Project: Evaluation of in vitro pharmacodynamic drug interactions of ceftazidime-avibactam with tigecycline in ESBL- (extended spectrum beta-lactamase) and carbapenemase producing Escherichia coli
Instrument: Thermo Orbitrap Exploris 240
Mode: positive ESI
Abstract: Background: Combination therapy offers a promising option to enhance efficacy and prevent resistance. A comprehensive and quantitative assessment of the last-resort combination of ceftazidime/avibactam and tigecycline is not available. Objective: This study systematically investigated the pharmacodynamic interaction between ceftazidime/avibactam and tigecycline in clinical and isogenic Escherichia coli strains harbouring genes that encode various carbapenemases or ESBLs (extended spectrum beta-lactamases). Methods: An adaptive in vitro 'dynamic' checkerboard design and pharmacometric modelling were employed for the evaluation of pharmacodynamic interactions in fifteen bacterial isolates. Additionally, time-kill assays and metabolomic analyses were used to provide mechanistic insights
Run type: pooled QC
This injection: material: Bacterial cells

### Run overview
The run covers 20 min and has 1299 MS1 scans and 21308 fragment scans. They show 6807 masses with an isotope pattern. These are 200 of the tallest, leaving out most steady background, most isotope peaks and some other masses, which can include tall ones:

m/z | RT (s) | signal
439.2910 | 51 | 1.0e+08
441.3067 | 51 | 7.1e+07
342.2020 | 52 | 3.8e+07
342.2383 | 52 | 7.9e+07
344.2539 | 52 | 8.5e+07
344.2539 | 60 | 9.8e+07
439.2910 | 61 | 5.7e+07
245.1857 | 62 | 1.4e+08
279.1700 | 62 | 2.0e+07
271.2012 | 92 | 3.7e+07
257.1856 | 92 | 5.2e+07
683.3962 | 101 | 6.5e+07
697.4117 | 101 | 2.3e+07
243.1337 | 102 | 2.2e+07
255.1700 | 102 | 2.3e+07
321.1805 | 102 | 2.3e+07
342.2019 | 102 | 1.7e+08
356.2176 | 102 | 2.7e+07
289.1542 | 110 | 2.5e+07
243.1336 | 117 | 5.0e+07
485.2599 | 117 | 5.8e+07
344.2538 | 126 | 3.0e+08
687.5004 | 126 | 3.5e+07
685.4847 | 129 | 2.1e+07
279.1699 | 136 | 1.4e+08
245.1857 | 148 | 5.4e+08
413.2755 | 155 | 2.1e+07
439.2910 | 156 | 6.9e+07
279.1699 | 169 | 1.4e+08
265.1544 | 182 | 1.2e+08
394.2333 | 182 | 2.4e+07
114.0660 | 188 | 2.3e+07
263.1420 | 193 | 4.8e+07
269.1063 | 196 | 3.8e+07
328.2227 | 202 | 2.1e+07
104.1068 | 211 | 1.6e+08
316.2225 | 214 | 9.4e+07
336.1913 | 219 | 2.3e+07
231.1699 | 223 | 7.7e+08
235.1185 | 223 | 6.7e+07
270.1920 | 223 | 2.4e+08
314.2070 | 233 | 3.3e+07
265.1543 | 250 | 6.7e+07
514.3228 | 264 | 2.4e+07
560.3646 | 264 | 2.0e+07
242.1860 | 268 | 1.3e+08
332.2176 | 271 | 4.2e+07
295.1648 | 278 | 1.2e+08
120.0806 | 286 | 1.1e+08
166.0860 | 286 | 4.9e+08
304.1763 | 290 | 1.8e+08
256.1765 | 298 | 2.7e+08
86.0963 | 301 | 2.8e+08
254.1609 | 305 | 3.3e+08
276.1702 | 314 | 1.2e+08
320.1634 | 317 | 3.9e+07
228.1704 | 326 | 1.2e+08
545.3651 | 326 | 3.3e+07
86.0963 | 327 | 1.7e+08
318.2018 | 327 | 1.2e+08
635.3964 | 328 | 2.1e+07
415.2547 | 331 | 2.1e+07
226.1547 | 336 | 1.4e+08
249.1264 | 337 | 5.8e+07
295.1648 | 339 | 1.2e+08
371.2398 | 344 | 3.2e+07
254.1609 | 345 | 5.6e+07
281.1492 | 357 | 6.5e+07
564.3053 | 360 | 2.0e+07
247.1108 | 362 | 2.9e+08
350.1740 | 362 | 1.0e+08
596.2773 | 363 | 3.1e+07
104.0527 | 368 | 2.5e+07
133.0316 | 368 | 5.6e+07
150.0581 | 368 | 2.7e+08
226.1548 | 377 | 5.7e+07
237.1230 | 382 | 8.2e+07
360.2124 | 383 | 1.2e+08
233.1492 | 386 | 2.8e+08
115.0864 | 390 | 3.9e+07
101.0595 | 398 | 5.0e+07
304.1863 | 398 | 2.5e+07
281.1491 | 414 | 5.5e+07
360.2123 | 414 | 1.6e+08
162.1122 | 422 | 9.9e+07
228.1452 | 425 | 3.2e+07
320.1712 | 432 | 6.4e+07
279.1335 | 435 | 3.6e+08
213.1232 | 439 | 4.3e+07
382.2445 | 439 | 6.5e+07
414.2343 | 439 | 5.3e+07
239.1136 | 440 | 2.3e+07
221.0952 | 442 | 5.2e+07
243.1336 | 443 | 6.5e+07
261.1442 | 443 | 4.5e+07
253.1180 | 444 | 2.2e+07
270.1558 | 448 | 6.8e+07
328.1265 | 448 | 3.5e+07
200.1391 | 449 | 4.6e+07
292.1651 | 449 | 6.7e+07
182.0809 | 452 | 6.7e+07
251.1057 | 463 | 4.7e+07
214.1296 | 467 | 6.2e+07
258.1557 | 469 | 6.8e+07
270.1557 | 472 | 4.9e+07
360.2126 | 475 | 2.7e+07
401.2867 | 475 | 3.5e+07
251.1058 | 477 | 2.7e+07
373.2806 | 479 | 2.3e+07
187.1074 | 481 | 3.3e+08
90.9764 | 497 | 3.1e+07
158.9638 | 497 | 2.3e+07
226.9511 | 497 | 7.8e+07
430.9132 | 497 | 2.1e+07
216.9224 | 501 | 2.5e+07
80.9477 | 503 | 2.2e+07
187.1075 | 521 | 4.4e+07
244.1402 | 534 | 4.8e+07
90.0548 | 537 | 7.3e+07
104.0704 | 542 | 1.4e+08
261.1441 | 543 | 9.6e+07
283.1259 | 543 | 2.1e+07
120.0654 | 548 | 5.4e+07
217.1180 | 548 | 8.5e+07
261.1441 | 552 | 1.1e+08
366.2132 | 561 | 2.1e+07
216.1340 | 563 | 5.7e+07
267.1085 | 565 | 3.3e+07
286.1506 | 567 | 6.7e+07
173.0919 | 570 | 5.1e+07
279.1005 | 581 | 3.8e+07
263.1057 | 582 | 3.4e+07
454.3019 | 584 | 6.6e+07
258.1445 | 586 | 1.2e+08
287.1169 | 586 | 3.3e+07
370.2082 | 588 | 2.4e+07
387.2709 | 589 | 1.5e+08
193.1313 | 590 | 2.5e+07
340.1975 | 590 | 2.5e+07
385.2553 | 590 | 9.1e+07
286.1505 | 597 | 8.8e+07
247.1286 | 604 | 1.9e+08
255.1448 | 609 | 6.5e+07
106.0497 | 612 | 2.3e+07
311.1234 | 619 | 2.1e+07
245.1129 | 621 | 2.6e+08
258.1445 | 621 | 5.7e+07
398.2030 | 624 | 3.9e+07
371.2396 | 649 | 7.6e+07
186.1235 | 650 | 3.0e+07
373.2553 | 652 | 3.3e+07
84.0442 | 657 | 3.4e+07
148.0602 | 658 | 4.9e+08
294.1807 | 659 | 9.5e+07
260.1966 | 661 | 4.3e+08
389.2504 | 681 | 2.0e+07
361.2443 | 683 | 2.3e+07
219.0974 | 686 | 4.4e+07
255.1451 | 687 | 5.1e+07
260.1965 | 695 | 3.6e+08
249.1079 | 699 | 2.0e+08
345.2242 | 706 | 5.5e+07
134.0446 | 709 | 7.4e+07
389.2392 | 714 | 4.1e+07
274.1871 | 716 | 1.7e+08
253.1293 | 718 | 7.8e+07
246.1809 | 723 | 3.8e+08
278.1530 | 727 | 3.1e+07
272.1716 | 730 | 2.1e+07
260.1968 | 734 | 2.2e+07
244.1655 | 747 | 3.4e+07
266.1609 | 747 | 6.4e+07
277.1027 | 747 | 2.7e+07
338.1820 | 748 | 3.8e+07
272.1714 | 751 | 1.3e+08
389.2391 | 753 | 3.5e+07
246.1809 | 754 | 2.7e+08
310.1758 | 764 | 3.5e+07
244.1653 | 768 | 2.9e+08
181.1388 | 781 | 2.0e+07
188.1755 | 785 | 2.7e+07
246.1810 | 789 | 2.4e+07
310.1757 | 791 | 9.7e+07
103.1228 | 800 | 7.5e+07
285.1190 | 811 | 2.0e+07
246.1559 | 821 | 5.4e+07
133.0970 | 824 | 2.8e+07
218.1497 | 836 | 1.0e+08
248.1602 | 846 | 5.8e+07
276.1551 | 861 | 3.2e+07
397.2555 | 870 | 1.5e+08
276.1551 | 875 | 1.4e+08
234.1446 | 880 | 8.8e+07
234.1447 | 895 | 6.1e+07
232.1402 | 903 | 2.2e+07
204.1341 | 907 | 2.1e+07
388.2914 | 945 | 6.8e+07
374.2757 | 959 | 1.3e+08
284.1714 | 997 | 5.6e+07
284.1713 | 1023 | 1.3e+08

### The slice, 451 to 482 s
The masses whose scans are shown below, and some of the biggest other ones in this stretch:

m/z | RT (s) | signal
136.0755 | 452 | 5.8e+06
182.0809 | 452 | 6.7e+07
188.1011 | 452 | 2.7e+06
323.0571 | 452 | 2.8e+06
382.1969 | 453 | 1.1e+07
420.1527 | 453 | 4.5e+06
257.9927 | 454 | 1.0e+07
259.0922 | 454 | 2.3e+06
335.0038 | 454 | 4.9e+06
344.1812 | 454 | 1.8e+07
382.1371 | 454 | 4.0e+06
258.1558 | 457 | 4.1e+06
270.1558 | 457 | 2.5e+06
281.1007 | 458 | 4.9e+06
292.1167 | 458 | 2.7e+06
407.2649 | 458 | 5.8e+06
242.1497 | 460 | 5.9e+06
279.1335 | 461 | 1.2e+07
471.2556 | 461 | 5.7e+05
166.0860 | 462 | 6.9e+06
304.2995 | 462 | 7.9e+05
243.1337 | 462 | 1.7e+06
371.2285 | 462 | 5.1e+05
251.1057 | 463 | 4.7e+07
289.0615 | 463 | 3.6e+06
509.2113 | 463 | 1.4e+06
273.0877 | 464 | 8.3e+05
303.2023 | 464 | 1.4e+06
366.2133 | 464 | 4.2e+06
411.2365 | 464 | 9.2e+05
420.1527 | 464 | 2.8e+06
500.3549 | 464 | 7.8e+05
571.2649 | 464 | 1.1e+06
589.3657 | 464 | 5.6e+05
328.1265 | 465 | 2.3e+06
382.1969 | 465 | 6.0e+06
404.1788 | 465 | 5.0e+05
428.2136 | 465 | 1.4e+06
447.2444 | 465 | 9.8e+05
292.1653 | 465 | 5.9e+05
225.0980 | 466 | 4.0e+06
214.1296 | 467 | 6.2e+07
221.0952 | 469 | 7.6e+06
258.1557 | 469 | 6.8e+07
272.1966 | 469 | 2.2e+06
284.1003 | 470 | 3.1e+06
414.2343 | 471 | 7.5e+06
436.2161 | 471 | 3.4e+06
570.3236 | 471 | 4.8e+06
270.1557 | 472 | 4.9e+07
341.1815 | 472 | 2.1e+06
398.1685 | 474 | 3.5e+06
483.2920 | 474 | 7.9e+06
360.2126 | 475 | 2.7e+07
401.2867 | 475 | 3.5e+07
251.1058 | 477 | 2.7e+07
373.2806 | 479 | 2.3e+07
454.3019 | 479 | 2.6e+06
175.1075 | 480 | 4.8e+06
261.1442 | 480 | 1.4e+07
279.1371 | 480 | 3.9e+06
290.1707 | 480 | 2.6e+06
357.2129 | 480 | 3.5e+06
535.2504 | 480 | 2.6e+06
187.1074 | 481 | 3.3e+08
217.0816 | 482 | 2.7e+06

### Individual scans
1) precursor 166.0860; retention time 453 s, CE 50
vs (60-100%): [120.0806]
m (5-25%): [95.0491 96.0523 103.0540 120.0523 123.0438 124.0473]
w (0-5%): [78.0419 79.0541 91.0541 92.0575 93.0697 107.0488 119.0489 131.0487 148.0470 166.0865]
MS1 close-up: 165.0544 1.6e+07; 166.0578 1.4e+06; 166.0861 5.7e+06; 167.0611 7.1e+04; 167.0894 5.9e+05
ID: Assigned ions: 123.0438 C7H7O2+, 120.0806 C8H10N+, 103.0540 C8H7+, 95.0491 C6H7O+. Composition C9H12NO2+; not identified further.

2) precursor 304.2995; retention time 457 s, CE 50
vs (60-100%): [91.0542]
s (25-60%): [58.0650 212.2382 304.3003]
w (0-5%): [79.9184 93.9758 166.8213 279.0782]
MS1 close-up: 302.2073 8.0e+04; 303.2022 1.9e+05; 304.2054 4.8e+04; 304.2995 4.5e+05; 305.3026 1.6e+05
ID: Fragments: 91.0542 C7H7+, 58.0650 C3H8N+. Benzododecinium, CCCCCCCCCCCC[N+](C)(C)Cc1ccccc1 or a close isomer (C21H38N, [M]+). Class: Benzene and substituted derivatives.

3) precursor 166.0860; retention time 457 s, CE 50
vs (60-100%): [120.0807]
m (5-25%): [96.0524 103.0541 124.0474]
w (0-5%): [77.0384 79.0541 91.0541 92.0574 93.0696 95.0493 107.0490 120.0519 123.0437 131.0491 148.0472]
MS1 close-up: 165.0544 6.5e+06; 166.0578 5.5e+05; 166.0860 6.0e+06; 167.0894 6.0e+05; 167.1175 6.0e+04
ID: Neutral losses: CH2O2 (formic acid (or H2O + CO)) to 120.0807, C2H5NO2 (glycine) to 91.0541. Marker ions: 120.0807 phenylalanine immonium, 91.0541 benzyl/tropylium. [M+H]+, C9H11NO2, NC(Cc1ccccc1)C(=O)O, Phenylalanine [level 2]. (Carboxylic acids and derivatives)

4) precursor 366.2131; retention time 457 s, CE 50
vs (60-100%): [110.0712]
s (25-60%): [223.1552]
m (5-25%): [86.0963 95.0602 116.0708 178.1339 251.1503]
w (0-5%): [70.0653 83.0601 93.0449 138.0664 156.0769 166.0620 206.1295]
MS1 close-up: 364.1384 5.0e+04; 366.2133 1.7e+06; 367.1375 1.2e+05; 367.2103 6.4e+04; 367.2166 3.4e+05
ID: Assigned product ions: 251.1503 C12H19N4O2+, 223.1552 C11H19N4O+, 178.1339 C10H16N3+, 110.0712 C5H8N3+. C17H28N5O4+; most likely C17H27N5O4 as [M+H]+. No structure assigned. Class: Carboxylic acids and derivatives.
Structure candidates for C17H27N5O4 [M+H]+, most likely first: CC(C)CC(NC(=O)C(N)Cc1cnc[nH]1)C(=O)N1CCCC1C(=O)O, p=0.44; CCC(C)C(NC(=O)C(N)Cc1cnc[nH]1)C(=O)N1CCCC1C(=O)O, p=0.16; not listed, p=0.40

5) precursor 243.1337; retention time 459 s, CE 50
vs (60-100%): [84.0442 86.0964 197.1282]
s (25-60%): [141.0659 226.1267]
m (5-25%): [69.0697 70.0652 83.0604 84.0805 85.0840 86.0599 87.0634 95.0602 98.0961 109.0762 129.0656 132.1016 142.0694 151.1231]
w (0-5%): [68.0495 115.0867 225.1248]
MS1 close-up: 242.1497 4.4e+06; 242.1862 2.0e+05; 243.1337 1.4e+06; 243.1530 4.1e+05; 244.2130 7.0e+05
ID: Fragments: 197.1282 C10H17N2O2+, 151.1231 C9H15N2+, 141.0659 C6H9N2O2+, 132.1016 C6H14NO2+, 86.0964 C5H12N+, 84.0442 C4H6NO+. Composition C11H19N2O4+; not identified further. Class: Carboxylic acids and derivatives.

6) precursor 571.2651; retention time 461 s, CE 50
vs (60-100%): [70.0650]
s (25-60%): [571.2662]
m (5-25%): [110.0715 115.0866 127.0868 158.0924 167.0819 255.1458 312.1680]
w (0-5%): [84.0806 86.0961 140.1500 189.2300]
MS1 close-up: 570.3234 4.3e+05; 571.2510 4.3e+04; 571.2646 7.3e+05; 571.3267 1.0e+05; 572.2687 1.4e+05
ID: Small ions: 158.0924 C6H12N3O2+, 127.0868 C6H11N2O+, 115.0866 C5H11N2O+, 110.0715 C5H8N3+, 70.0650 C4H8N+. Formula candidates: C22H45N4O9P2+ 0.41.

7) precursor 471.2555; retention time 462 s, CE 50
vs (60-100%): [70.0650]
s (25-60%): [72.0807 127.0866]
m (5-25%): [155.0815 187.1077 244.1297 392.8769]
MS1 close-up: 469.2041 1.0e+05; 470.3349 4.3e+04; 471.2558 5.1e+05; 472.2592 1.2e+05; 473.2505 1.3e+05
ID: Fragment formulas: 72.0807 C4H10N+, 70.0650 C4H8N+. C20H35N6O7+; most likely C20H34N6O7 as [M+H]+. No structure assigned. Class: Polypeptides.

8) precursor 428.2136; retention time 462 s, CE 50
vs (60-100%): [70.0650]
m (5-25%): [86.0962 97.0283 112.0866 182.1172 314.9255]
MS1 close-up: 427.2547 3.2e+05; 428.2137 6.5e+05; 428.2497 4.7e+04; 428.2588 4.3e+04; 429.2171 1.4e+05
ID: Formula candidates: C18H30N5O7+ 0.62. Top candidate: [M+H]+ of C18H29N5O7. If C18H30N5O7+: fragment formulas: 182.1172 C10H16NO2+, 112.0866 C5H10N3+, 97.0283 C5H5O2+, 86.0962 C5H12N+, 70.0650 C4H8N+.

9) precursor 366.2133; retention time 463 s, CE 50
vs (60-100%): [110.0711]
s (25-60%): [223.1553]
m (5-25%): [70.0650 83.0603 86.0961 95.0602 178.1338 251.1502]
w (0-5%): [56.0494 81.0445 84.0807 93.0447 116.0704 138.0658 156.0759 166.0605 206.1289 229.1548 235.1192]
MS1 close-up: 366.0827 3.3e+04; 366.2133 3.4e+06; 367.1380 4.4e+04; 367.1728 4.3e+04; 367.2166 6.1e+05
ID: Assigned ions: 251.1502 C12H19N4O2+, 223.1553 C11H19N4O+, 178.1338 C10H16N3+, 110.0711 C5H8N3+, 95.0602 C5H7N2+, 86.0961 C5H12N+. C17H28N5O4+; most likely C17H27N5O4 as [M+H]+. No structure assigned. Class: Carboxylic acids and derivatives.
Structure candidates for C17H27N5O4 [M+H]+, most likely first: CC(C)CC(NC(=O)C(N)Cc1cnc[nH]1)C(=O)N1CCCC1C(=O)O, p=0.44; CCC(C)C(NC(=O)C(N)Cc1cnc[nH]1)C(=O)N1CCCC1C(=O)O, p=0.16; not listed, p=0.40

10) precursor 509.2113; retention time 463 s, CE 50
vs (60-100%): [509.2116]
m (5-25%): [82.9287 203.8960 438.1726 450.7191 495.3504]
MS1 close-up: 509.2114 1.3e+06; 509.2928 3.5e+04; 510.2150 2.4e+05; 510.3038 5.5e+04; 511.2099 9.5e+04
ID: Comes out with scan 7, and together they fit one molecule, C20H34N6O7, as [M+H]+ there and [M+K]+ here. So this ion is probably C20H34KN6O7+.

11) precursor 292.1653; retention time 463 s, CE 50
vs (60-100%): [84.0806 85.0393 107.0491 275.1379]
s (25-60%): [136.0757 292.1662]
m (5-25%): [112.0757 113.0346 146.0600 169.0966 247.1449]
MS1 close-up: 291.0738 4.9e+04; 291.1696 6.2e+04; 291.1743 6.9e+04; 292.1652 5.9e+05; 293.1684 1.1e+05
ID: Peaks explained: 275.1379 C15H19N2O3+, 84.0806 C5H10N+. C15H22N3O3+; most likely C15H21N3O3 as [M+H]+. No structure assigned.

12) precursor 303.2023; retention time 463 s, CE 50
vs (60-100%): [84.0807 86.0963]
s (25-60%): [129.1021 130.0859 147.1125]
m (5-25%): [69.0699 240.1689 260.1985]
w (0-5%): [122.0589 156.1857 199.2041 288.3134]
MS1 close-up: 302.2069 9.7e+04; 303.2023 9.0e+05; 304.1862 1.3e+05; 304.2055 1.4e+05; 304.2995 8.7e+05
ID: Peaks explained: 147.1125 C6H15N2O2+, 130.0859 C6H12NO2+, 129.1021 C6H13N2O+, 86.0963 C5H12N+, 84.0807 C5H10N+, 69.0699 C5H9+. C13H27N4O4+; most likely C13H26N4O4 as [M+H]+. No structure assigned.
Structure candidates for C13H26N4O4 [M+H]+, most likely first: CCC(C)C(NC(N)=O)C(=O)NC(CCCCN)C(=O)O (in silico), p=0.17; not listed, p=0.83

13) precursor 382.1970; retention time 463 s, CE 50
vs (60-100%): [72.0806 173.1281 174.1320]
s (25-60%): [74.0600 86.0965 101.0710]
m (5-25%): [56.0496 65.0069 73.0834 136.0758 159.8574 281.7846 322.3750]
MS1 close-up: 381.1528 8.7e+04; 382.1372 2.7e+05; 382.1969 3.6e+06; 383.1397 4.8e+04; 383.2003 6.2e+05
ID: Fragment formulas: 173.1281 C8H17N2O2+, 72.0806 C4H10N+. C18H28N3O6+; most likely C18H27N3O6 as [M+H]+. No structure assigned.
Structure candidates for C18H27N3O6 [M+H]+, most likely first: Thr-Val-Tyr, CC(C)C(NC(=O)C(N)C(C)O)C(=O)NC(Cc1ccc(O)cc1)C(=O)O, p=0.52; Val-Thr-Tyr, CC(C)C(N)C(=O)NC(C(=O)NC(Cc1ccc(O)cc1)C(=O)O)C(C)O, p=0.04; not listed, p=0.44

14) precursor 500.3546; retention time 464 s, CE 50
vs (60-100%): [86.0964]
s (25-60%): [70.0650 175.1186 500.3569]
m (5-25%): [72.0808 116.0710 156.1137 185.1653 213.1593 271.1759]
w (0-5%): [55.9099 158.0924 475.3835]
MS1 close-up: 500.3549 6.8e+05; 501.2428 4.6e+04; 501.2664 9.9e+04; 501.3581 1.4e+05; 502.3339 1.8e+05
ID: Assigned ions: 175.1186 C6H15N4O2+, 86.0964 C5H12N+, 72.0808 C4H10N+, 70.0650 C4H8N+. C23H46N7O5+; most likely C23H45N7O5 as [M+H]+. No structure assigned. Class: Polypeptides.

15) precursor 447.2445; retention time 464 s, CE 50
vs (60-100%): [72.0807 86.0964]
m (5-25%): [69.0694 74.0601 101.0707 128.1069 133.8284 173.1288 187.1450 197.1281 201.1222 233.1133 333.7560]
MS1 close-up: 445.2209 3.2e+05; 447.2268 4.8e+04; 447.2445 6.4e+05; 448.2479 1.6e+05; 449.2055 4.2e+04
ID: Peaks explained: 86.0964 C5H12N+, 72.0807 C4H10N+. C19H35N4O8+; most likely C19H34N4O8 as [M+H]+. No structure assigned. Class: Polypeptides.
Structure candidates for C19H34N4O8 [M+H]+, most likely first: CCC(C)C(N)C(=O)NC(C(=O)NC(C(=O)NC(CC(=O)O)C(=O)O)C(C)C)C(C)O (in silico), p=0.14; not listed, p=0.86

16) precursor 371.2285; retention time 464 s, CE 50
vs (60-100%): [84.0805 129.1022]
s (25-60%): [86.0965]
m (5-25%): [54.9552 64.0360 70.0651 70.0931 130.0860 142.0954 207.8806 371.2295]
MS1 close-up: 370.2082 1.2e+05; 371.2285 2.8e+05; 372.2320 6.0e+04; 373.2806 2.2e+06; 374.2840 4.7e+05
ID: Assigned product ions: 129.1022 C6H13N2O+, 84.0805 C5H10N+. Tentative composition C17H31N4O5+.

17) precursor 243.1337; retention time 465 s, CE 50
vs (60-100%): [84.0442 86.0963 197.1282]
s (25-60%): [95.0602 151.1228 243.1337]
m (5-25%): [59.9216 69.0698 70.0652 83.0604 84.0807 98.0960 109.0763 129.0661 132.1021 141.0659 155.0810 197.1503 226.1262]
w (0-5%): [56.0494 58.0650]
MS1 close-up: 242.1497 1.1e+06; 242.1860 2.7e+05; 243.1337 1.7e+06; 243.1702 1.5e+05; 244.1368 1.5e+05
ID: Assigned product ions: 197.1282 C10H17N2O2+, 151.1228 C9H15N2+, 86.0963 C5H12N+, 84.0442 C4H6NO+. C11H19N2O4+; most likely C11H18N2O4 as [M+H]+. No structure assigned.

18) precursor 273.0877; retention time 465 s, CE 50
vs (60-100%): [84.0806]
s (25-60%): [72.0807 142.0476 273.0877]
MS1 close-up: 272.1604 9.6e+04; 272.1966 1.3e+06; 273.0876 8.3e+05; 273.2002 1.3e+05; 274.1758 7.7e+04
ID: Likely Thr-Met, CSCCC(NC(=O)C(N)C(C)O)C(=O)O or a close isomer (C9H18N2O4S, [M+Na]+). Class: Carboxylic acids and derivatives. This ion alone may not settle the call.

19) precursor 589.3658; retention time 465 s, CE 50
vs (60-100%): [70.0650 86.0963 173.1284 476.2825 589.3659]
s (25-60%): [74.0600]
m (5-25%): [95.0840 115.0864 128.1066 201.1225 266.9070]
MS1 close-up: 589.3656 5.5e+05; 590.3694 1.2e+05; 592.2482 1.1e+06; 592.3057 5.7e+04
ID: Assigned ions: 476.2825 C19H38N7O7+, 173.1284 C8H17N2O2+, 128.1066 C7H14NO+, 86.0963 C5H12N+, 74.0600 C3H8NO+, 70.0650 C4H8N+. C25H49N8O8+; most likely C25H48N8O8 as [M+H]+. No structure assigned. Class: Carboxylic acids and derivatives.

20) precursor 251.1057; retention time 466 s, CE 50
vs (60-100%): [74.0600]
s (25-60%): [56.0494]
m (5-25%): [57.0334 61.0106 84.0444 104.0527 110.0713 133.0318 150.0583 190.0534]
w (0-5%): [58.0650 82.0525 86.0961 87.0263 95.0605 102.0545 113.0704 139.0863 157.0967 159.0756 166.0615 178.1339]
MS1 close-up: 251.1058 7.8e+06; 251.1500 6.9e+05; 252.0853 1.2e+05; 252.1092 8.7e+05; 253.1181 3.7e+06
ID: Comes out with scan 18, and the two masses fit one molecule, C9H18N2O4S, as [M+Na]+ there and [M+H]+ here. Fragments: 150.0583 C5H12NO2S+, 74.0600 C3H8NO+, 56.0494 C3H6N+. C9H18N2O4S, [M+H]+: Thr-Met or an isomer (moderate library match). CSCCC(NC(=O)C(N)C(C)O)C(=O)O. (Carboxylic acids and derivatives)

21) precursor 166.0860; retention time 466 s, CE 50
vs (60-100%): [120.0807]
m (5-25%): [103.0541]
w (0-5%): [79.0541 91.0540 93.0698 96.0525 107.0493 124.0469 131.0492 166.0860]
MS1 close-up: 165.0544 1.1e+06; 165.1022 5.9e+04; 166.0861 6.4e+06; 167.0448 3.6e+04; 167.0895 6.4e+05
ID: Neutral losses: CH2O2 (formic acid (or H2O + CO)) to 120.0807. Characteristic ions: 120.0807 phenylalanine immonium. [M+H]+ of Phenylalanine (C9H11NO2); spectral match. NC(Cc1ccccc1)C(=O)O

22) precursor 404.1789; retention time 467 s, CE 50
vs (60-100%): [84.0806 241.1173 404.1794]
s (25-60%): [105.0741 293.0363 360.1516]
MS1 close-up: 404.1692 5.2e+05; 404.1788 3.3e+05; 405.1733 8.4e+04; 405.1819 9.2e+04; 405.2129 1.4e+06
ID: Comes out with scan 13, and the two masses fit one molecule, C18H27N3O6, as [M+H]+ there and [M+Na]+ here. So this ion is probably C18H27N3NaO6+.

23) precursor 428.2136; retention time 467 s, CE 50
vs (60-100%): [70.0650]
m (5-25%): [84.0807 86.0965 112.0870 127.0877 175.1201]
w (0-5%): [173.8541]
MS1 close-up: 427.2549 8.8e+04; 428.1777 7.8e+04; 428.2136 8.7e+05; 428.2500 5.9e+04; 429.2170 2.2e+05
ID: Small ions: 112.0870 C5H10N3+, 86.0965 C5H12N+, 84.0807 C5H10N+, 70.0650 C4H8N+. Formula candidates: C18H30N5O7+ 0.33.

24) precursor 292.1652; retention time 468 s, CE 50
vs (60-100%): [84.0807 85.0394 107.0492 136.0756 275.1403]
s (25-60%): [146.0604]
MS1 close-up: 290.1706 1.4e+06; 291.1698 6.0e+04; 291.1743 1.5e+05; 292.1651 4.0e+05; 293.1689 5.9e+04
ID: C15H22N3O3+; most likely C15H21N3O3 as [M+H]+. No structure assigned. Class: Carboxylic acids and derivatives.

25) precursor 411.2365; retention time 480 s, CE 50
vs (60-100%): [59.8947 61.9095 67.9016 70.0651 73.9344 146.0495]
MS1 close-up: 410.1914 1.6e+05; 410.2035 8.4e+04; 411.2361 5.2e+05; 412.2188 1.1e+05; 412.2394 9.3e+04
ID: Composition C18H36KN4O4+; not identified further. This ion alone may not settle the call. Some main peaks are unassigned, so the spectrum may be mixed.

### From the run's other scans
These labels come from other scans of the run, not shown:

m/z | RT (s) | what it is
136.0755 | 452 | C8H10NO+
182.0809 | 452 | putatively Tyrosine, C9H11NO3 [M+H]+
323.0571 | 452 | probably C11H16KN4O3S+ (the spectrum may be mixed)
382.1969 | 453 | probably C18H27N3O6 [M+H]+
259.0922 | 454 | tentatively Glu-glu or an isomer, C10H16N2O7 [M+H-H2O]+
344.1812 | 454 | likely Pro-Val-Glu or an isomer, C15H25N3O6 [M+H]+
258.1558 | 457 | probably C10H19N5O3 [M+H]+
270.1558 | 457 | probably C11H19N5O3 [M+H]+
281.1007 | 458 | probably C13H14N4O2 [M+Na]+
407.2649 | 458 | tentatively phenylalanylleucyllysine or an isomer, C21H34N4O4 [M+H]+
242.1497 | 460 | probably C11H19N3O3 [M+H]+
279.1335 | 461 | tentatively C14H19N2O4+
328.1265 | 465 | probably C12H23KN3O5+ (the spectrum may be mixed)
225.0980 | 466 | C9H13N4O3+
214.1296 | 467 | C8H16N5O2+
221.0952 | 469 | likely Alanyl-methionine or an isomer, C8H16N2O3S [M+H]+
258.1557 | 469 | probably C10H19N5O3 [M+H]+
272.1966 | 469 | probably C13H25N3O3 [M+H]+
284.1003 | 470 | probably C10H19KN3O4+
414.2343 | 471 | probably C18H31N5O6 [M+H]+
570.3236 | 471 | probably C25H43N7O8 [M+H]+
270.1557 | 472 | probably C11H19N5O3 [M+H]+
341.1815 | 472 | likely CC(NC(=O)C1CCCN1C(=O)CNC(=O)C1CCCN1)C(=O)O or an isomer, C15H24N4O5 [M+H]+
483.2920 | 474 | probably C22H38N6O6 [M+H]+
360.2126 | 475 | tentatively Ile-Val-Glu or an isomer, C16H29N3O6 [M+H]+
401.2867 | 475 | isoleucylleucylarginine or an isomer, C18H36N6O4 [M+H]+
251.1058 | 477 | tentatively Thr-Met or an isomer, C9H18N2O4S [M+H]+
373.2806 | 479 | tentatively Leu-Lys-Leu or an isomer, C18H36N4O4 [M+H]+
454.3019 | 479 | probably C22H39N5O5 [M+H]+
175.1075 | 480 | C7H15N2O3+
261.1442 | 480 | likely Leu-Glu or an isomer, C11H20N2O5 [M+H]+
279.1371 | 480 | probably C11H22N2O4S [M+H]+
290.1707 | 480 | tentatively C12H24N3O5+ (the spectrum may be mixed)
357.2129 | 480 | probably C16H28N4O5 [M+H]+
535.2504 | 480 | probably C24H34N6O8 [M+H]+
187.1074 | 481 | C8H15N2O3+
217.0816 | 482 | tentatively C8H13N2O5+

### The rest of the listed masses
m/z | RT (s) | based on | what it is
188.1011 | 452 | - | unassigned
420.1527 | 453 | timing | probably [M+K]+ of the molecule that gives 382.1969 (C18H27N3O6)
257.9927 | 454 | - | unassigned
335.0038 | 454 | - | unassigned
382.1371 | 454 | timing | probably [M+K]+ of the molecule that gives 344.1812 (likely Pro-Val-Glu or an isomer)
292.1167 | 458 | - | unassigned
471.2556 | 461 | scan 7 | probably C20H34N6O7 [M+H]+
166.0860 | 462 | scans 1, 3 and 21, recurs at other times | putatively Phenylalanine, C9H11NO2 [M+H]+ (perhaps background, or a peak's tail)
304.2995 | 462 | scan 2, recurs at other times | Benzododecinium or an isomer, C21H38N [M]+, usually a lab contaminant (perhaps background, or a peak's tail)
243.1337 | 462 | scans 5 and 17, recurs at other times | probably C11H18N2O4 [M+H]+ (perhaps background, or a peak's tail)
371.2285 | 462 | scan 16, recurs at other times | tentatively C17H31N4O5+ (perhaps background, or a peak's tail)
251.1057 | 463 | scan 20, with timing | probably [M+H]+ of the molecule that gives 273.0877 (likely Thr-Met or an isomer)
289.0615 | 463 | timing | probably [M+K]+ of the molecule that gives 273.0877 (likely Thr-Met or an isomer)
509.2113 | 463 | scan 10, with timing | probably [M+K]+ of the molecule that gives 471.2556 (C20H34N6O7)
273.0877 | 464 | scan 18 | likely Thr-Met or an isomer, C9H18N2O4S [M+Na]+
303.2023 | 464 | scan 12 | probably C13H26N4O4 [M+H]+
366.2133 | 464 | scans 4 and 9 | probably C17H27N5O4 [M+H]+
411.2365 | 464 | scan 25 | probably C18H36KN4O4+ (the spectrum may be mixed)
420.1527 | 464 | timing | probably [M+K]+ of the molecule that gives 404.1788 (C18H27N3O6)
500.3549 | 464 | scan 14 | probably C23H45N7O5 [M+H]+
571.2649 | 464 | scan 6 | unassigned
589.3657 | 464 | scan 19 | probably C25H48N8O8 [M+H]+
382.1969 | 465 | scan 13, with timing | probably [M+H]+ of the molecule that gives 404.1788 (C18H27N3O6)
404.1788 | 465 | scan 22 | probably C18H27N3O6 [M+Na]+
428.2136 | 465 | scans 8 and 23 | unassigned
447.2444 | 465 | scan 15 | probably C19H34N4O8 [M+H]+
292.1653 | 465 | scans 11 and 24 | probably C15H21N3O3 [M+H]+
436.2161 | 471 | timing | probably [M+Na]+ of the molecule that gives 414.2343 (C18H31N5O6)
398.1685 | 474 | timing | probably [M+K]+ of the molecule that gives 360.2126 (tentatively Ile-Val-Glu or an isomer)

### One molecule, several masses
- At 453 s, 2 masses probably come from one molecule, C18H27N3O6: 382.1969 [M+H]+ and 420.1527 [M+K]+.
- At 454 s, 2 masses probably come from one molecule, likely Pro-Val-Glu or an isomer (C15H25N3O6): 344.1812 [M+H]+ and 382.1371 [M+K]+.
- At 461 s, 2 masses probably come from one molecule, C20H34N6O7: 471.2556 [M+H]+ and 509.2113 [M+K]+.
- At 464 s, 3 masses probably come from one molecule, likely Thr-Met or an isomer (C9H18N2O4S): 273.0877 [M+Na]+, 251.1057 [M+H]+ and 289.0615 [M+K]+.
- At 465 s, 3 masses probably come from one molecule, C18H27N3O6: 404.1788 [M+Na]+, 382.1969 [M+H]+ and 420.1527 [M+K]+.
- At 471 s, 2 masses probably come from one molecule, C18H31N5O6: 414.2343 [M+H]+ and 436.2161 [M+Na]+.
- At 475 s, 2 masses probably come from one molecule, tentatively Ile-Val-Glu or an isomer (C16H29N3O6): 360.2126 [M+H]+ and 398.1685 [M+K]+.